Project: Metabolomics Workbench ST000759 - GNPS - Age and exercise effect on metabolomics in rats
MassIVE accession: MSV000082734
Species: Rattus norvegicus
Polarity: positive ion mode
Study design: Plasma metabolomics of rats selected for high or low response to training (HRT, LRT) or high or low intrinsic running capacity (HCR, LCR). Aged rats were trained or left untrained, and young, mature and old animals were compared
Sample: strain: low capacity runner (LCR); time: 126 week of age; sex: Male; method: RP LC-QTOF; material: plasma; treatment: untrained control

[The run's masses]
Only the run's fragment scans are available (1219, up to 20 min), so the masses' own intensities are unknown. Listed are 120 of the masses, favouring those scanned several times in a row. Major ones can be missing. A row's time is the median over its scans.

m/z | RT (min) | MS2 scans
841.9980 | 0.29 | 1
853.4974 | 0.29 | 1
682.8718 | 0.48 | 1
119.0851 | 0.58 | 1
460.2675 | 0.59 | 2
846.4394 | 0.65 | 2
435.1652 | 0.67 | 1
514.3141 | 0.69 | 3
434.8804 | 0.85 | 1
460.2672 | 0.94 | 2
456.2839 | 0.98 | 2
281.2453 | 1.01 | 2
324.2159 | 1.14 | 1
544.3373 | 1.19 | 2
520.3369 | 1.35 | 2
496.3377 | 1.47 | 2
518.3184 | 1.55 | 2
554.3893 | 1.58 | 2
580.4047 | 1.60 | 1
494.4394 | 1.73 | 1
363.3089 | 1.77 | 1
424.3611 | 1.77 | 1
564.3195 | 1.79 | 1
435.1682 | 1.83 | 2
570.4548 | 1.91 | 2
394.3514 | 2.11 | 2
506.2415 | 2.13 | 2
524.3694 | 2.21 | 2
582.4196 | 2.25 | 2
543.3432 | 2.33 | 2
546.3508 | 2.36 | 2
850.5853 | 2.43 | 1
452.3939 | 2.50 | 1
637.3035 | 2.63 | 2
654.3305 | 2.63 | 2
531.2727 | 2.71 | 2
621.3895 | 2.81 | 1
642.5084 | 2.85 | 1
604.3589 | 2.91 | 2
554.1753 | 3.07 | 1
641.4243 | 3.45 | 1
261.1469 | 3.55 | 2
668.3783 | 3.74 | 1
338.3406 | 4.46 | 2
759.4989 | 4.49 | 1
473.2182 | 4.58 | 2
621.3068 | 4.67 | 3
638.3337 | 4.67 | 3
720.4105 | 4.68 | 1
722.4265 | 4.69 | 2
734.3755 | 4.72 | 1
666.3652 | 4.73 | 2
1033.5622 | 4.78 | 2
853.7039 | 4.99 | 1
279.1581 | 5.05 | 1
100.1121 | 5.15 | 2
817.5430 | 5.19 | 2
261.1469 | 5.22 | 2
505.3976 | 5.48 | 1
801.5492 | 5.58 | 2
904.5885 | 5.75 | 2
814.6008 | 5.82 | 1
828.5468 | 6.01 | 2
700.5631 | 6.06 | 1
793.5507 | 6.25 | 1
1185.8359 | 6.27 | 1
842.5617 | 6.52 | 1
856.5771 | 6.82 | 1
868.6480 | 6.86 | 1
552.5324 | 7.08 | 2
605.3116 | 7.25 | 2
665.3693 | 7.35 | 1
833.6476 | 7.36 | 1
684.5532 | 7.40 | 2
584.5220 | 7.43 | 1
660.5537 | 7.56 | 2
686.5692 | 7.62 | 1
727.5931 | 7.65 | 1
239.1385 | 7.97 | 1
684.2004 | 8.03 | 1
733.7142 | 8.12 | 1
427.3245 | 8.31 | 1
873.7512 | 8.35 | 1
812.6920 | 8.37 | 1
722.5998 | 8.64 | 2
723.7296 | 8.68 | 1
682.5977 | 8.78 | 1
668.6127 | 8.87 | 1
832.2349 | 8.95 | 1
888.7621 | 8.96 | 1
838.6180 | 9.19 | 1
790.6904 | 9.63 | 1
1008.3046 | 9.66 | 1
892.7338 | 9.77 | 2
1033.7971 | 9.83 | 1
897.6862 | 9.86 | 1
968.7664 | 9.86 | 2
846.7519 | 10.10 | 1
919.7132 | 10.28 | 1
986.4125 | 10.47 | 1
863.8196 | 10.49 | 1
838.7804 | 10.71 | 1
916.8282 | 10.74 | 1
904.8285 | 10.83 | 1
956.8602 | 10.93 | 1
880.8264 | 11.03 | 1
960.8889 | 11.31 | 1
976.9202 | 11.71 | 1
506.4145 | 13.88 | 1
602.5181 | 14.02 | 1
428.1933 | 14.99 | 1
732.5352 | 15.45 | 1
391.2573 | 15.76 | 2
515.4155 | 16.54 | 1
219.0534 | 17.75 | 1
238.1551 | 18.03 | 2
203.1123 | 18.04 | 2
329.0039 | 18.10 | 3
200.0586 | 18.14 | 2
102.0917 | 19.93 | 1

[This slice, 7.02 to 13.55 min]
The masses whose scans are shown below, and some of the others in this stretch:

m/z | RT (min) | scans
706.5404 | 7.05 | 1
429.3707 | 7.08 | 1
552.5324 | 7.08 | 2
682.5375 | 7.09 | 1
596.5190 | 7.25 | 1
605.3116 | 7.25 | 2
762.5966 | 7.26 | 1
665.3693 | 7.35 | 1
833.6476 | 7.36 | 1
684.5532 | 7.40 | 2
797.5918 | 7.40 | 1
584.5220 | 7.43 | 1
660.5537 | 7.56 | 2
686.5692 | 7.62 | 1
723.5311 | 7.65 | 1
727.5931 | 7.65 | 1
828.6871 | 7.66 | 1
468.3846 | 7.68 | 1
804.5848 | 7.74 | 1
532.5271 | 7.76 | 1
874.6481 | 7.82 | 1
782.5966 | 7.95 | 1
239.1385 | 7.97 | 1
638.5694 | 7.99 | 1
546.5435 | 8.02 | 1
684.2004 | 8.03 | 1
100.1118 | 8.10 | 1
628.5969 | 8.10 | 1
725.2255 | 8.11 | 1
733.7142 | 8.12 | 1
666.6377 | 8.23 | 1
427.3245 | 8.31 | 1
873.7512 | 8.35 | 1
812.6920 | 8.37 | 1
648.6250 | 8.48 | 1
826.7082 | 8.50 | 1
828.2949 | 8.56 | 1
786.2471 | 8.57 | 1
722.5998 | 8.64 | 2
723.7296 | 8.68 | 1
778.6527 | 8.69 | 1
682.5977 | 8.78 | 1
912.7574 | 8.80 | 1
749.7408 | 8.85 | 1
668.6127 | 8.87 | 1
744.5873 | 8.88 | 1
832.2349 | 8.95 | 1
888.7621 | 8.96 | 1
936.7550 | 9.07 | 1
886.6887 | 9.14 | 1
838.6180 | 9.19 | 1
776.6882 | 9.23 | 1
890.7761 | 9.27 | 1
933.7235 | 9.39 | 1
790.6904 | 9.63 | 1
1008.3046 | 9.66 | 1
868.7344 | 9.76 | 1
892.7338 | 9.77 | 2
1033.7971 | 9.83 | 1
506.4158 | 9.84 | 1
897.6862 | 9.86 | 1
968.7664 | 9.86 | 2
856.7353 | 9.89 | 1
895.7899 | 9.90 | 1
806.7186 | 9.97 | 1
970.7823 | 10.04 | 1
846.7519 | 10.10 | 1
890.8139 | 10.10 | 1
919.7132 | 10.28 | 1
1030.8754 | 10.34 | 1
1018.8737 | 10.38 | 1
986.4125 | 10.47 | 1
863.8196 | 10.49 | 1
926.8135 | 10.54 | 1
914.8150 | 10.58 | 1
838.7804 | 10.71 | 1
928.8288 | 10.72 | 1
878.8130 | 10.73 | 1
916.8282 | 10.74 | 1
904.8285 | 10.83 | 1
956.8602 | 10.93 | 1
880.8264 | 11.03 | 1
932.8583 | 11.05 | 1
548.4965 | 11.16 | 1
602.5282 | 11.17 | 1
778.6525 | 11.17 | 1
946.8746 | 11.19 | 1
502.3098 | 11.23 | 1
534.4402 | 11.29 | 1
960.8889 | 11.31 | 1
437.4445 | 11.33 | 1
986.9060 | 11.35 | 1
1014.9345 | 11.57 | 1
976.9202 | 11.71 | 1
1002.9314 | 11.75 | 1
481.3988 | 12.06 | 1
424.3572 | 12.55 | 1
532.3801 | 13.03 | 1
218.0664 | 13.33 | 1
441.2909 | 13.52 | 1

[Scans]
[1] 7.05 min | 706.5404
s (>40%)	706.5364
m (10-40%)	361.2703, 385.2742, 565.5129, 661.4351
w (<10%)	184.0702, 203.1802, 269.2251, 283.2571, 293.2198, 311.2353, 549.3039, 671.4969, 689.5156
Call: Losses from the precursor: NH3 to 689.5156.

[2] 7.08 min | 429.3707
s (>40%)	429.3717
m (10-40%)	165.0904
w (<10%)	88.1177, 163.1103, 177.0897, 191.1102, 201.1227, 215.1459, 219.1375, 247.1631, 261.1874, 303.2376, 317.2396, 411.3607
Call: Tentative composition C29H49O2+.
Peak formulas, by exact mass: 165.0904 C10H13O2+ | 219.1375 C14H19O2+ | 411.3607 C29H47O+ loss of H2O | 429.3717 precursor

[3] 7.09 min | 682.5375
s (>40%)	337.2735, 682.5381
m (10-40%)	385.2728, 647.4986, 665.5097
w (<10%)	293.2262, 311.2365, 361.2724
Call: Lipid: DG 18:2_22:6 (C43H68O5, [M+NH4]+). Chain lengths come from the fragments; sn-positions and double-bond positions are open.
Peak formulas, by exact mass: 293.2262 C22H29+ | 311.2365 C22H31O+ | 337.2735 C21H37O3+ | 385.2728 C25H37O3+ | 665.5097 C43H69O5+ loss of NH3 | 682.5381 precursor

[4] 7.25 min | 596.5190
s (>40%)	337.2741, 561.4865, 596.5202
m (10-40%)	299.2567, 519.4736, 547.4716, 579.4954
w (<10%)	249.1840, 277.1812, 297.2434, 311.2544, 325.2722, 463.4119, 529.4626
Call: The fragments point to diacylglycerol: DG 15:0_18:2, C36H66O5, [M+NH4]+. Chain lengths come from the fragments; sn-positions and double-bond positions are open.
Peak formulas, by exact mass: 249.1840 C16H25O2+ | 277.1812 C17H25O3+ | 297.2434 C18H33O3+ | 299.2567 C18H35O3+ | 325.2722 C20H37O3+ | 337.2741 C21H37O3+ | 463.4119 C30H55O3+ | 529.4626 C35H61O3+ | 547.4716 C35H63O4+ | 561.4865 C36H65O4+ loss of H2O + NH3 | 579.4954 C36H67O5+ loss of NH3 | 596.5202 precursor

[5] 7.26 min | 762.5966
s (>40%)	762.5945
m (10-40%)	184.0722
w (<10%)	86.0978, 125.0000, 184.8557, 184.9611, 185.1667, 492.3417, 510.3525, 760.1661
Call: PC 34:0, C42H84NO8P, [M+H]+; phosphatidylcholine by its class-specific fragments.
Peak formulas, by exact mass: 125.0000 C2H6O4P+ | 184.0722 C5H15NO4P+ | 492.3417 C25H51NO6P+ | 510.3525 C25H53NO7P+ | 762.5945 precursor

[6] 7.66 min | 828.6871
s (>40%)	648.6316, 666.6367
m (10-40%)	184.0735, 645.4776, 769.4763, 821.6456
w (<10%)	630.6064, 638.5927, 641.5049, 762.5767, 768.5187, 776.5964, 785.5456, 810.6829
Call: Lipid HexCer 42:0;O4 (C48H95NO10, [M+H-H2O]+); chains and positions are not fixed.
Peak formulas, by exact mass: 630.6064 C38H80NO5+ | 648.6316 C42H82NO3+ | 666.6367 C42H84NO4+ | 810.6829 C48H92NO8+ loss of H2O

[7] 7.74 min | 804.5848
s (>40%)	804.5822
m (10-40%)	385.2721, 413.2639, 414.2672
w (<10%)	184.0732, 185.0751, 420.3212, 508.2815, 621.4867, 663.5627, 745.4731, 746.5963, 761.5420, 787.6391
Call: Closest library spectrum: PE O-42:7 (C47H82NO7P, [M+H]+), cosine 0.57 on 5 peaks; too weak to name it.

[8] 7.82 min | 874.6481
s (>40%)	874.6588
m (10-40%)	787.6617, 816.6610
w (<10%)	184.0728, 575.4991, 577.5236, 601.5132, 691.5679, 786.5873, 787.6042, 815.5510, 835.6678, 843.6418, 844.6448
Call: A weak lead: PC O-42:5, C50H92NO7P, [M+Na]+. What was isolated is the M+2 isotope of that ion.

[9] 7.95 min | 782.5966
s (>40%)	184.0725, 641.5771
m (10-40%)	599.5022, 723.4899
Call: Tentative composition C45H83NO7P+. What was isolated is the M+2 isotope of that ion.

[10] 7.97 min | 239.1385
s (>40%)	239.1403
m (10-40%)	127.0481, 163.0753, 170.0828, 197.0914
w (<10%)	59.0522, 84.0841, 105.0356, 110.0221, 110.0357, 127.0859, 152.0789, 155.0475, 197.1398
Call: No confident match or formula.

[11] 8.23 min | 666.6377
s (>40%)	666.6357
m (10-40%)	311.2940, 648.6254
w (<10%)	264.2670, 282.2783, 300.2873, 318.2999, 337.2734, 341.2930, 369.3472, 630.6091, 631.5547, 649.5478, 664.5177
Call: Likely formula C42H83NO4 ([M+H]+, ion C42H84NO4+). Class: Sphingolipids. This scan alone may not settle the call.
Peak formulas, by exact mass: 264.2670 C18H34N+ | 282.2783 C18H36NO+ | 311.2940 C20H39O2+ | 318.2999 C18H40NO3+ | 337.2734 C21H37O3+ | 648.6254 C42H82NO3+ loss of H2O | 666.6357 precursor

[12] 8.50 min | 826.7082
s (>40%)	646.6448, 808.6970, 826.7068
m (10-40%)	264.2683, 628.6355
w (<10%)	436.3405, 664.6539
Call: Ion formula C49H96NO8+; adduct and structure open.

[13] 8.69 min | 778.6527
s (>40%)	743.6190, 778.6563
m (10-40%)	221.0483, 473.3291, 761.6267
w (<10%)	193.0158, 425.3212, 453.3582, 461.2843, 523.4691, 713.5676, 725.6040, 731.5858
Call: Losses from the precursor: NH3 to 761.6267, H2O + NH3 to 743.6190.

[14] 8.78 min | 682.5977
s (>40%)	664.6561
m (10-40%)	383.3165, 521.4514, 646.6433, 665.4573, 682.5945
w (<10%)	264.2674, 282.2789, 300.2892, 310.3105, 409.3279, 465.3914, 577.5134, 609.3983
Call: Ion formula C41H80NO6+; adduct and structure open.

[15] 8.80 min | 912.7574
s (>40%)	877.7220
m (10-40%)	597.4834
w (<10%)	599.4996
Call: Tentative composition C57H100NO7+. What was isolated is the M+2 isotope of that ion.

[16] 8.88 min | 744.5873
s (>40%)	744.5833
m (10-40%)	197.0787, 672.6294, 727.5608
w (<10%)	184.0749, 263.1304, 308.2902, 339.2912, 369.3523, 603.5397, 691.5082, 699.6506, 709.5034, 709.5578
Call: Losses from the precursor: NH3 to 727.5608.

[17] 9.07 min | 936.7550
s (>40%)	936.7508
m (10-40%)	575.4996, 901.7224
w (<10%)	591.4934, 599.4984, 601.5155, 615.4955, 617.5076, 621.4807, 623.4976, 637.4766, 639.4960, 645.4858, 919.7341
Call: Losses from the precursor: NH3 to 919.7341, H2O + NH3 to 901.7224. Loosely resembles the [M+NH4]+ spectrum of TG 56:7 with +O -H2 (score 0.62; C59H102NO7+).

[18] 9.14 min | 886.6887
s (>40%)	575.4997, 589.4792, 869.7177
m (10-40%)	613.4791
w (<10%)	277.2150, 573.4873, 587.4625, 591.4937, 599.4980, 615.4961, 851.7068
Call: Tentative composition C57H92NO6+.
Peak formulas, by exact mass: 277.2150 C18H29O2+ | 573.4873 C37H65O4+ | 575.4997 C37H67O4+ | 589.4792 C37H65O5+ | 591.4937 C44H63+ | 613.4791 C39H65O5+ | 615.4961 C39H67O5+

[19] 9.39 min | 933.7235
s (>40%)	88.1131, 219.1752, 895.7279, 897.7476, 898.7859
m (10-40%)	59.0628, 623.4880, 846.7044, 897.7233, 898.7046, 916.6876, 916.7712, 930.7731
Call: Losses from the precursor: HCl to 897.7476. By mass alone: 88.1131 C5H14N+.

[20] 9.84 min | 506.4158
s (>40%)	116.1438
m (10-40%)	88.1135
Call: By mass alone: 116.1438 C7H18N+. Tentative formulas, best first: C31H56NO4+ 0.25.

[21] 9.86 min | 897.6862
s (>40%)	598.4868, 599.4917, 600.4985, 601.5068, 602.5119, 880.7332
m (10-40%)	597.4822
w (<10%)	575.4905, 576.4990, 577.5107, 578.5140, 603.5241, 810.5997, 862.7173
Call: Ion formula C57H94NaO6+; adduct and structure open. This ion alone may not settle the call.

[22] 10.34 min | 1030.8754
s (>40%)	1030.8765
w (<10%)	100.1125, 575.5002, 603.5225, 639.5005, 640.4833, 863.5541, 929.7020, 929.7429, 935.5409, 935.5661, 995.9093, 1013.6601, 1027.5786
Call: Tentative composition C67H116NO6+.

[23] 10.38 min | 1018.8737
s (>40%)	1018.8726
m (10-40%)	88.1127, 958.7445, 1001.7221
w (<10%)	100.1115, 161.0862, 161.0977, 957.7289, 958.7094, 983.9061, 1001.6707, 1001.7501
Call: Tentative composition C66H116NO6+.

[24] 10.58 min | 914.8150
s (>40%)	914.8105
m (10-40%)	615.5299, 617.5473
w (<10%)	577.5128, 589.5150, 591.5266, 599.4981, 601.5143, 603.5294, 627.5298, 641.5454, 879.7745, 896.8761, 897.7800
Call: Ion formula C58H108NO6+; adduct and structure open. This scan alone may not settle the call.

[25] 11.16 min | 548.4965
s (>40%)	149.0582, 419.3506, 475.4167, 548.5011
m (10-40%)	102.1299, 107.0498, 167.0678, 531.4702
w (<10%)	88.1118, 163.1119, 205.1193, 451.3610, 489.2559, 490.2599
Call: Losses from the precursor: NH3 to 531.4702. By mass alone: 107.0498 C7H7O+, 88.1118 C5H14N+.

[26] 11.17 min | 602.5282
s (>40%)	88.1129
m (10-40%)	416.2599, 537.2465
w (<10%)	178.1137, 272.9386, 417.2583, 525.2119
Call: By mass alone: 88.1129 C5H14N+. Tentative formulas, best first: C42H68NO+ 0.19.

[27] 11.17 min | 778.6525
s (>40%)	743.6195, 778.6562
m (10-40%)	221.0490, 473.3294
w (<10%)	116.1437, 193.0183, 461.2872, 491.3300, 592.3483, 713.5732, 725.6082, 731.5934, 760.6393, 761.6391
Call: Losses from the precursor: H2O + NH3 to 743.6195. By mass alone: 116.1437 C7H18N+.

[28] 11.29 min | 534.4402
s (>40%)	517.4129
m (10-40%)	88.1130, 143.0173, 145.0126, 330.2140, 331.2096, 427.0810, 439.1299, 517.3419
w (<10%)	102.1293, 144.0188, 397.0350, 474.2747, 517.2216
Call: By mass alone: 88.1130 C5H14N+. Tentative formulas, best first: C35H56N3O+ 0.24.

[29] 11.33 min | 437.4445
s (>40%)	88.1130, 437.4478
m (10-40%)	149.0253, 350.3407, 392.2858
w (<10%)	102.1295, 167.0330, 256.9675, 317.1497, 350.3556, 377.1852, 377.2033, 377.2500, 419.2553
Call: By mass alone: 88.1130 C5H14N+. Tentative formulas, best first: C28H57N2O+ 0.17.

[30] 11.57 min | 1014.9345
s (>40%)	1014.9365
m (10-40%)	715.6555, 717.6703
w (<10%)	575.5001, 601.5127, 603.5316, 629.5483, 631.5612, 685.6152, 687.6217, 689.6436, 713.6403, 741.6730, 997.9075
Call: Ion formula C65H124NO6+; adduct and structure open. Class: Glycerolipids.
Peak formulas, by exact mass: 575.5001 C37H67O4+ | 603.5316 C39H71O4+ | 629.5483 C41H73O4+ | 685.6152 C45H81O4+ | 689.6436 C45H85O4+ | 713.6403 C47H85O4+ | 715.6555 C47H87O4+ | 741.6730 C49H89O4+ | 1014.9365 precursor

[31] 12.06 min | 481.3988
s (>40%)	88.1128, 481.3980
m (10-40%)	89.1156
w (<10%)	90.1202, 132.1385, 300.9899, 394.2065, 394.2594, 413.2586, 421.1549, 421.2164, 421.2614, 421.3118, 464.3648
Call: By mass alone: 132.1385 C7H18NO+, 88.1128 C5H14N+.

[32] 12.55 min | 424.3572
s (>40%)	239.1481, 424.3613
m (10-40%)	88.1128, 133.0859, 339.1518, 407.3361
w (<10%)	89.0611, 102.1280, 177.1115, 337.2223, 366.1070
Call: By mass alone: 102.1280 C6H16N+, 88.1128 C5H14N+.

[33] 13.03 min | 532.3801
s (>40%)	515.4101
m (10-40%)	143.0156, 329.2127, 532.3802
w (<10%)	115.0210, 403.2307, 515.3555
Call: Tentative composition C28H54NO8+. Much of the strong signal is not assigned to this ion.

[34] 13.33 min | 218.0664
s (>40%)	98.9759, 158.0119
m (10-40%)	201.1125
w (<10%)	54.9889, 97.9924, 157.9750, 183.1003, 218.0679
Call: Probably not a sample metabolite as such: calcium adduct ion, CaC5H17NO4Na+.

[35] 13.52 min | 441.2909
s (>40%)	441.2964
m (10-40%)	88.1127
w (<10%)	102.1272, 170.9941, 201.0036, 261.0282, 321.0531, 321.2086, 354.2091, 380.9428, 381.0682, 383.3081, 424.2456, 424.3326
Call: By mass alone: 102.1272 C6H16N+, 88.1127 C5H14N+.

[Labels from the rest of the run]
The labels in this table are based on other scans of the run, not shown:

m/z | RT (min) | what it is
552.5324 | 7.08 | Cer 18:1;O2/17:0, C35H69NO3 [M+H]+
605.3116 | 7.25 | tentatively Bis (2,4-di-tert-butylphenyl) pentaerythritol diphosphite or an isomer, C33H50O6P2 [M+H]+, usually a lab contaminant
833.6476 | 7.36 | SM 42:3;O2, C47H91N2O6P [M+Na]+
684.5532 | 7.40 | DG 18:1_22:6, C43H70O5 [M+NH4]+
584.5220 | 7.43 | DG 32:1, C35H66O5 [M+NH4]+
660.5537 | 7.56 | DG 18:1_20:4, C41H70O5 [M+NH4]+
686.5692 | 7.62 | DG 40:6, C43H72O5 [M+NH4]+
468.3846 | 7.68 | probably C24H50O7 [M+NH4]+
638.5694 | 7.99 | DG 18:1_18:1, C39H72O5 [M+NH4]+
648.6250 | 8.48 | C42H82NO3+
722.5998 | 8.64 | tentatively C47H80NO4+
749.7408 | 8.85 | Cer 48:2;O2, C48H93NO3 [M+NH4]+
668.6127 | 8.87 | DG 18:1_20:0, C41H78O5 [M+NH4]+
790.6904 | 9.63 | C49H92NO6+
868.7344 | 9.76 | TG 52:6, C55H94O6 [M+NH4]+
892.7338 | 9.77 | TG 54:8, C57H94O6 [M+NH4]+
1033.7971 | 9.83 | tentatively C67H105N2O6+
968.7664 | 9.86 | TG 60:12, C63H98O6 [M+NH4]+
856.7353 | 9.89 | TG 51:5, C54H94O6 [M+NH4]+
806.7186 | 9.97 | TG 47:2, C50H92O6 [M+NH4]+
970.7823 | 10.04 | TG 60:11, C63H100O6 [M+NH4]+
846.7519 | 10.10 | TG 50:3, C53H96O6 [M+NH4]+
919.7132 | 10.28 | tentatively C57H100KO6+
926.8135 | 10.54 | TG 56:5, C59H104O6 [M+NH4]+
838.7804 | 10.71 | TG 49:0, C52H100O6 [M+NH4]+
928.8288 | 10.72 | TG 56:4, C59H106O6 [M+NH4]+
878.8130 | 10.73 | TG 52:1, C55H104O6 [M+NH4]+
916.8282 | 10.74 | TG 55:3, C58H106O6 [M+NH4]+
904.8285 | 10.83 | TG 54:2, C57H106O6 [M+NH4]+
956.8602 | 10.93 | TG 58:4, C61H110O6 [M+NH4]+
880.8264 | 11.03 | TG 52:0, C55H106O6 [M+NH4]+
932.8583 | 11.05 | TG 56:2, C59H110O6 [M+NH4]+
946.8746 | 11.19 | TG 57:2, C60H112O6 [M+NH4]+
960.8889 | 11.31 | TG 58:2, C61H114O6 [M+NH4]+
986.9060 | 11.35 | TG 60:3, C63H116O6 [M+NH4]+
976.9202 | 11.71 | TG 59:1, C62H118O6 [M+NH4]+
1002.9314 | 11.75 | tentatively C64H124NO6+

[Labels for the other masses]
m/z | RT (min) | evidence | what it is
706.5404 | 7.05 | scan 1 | unassigned
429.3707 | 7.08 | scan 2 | tentatively C29H49O2+
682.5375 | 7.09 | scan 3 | DG 18:2_22:6, C43H68O5 [M+NH4]+
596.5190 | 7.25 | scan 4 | DG 15:0_18:2, C36H66O5 [M+NH4]+
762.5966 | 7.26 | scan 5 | PC 34:0, C42H84NO8P [M+H]+
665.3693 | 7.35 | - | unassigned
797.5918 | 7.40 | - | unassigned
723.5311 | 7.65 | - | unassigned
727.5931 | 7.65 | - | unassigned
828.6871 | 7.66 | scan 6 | HexCer 42:0;O4, C48H95NO10 [M+H-H2O]+
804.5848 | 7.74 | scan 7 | unassigned
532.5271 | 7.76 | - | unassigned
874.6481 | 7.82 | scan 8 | perhaps an isotope peak of C50H92NNaO7P+
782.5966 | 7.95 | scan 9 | perhaps an isotope peak of C45H83NO7P+
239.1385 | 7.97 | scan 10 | unassigned
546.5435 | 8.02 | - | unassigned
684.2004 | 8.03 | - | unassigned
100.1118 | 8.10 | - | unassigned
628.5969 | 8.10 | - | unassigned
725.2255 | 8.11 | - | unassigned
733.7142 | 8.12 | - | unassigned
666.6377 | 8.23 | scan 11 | probably C42H83NO4 [M+H]+
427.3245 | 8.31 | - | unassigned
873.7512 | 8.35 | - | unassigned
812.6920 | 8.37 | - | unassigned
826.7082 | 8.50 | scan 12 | probably C49H96NO8+
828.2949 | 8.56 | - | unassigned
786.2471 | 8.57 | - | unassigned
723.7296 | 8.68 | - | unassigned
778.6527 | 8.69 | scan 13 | unassigned
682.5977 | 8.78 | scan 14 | probably C41H80NO6+
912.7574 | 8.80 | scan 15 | perhaps an isotope peak of C57H100NO7+
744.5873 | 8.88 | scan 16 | unassigned
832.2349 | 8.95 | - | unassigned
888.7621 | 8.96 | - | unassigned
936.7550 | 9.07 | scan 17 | unassigned
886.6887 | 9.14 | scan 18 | tentatively C57H92NO6+
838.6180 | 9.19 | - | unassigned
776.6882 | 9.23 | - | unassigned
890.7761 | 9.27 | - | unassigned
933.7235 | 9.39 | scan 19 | unassigned
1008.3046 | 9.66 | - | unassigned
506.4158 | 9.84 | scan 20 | unassigned
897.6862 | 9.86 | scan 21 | probably C57H94NaO6+
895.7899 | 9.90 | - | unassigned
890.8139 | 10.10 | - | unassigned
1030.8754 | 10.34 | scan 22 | tentatively C67H116NO6+
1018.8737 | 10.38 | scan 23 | tentatively C66H116NO6+
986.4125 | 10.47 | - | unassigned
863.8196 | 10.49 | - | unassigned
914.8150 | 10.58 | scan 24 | probably C58H108NO6+
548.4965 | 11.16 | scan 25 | unassigned
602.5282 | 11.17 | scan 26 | unassigned
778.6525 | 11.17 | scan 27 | unassigned
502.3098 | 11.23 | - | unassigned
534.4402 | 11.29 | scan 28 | unassigned
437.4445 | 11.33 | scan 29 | unassigned
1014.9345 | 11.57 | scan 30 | C65H124NO6+
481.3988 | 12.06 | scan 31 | unassigned
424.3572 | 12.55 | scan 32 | unassigned
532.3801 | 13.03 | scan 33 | tentatively C28H54NO8+ (the spectrum may be mixed)
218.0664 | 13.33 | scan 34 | probably a calcium adduct ion
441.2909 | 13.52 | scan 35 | unassigned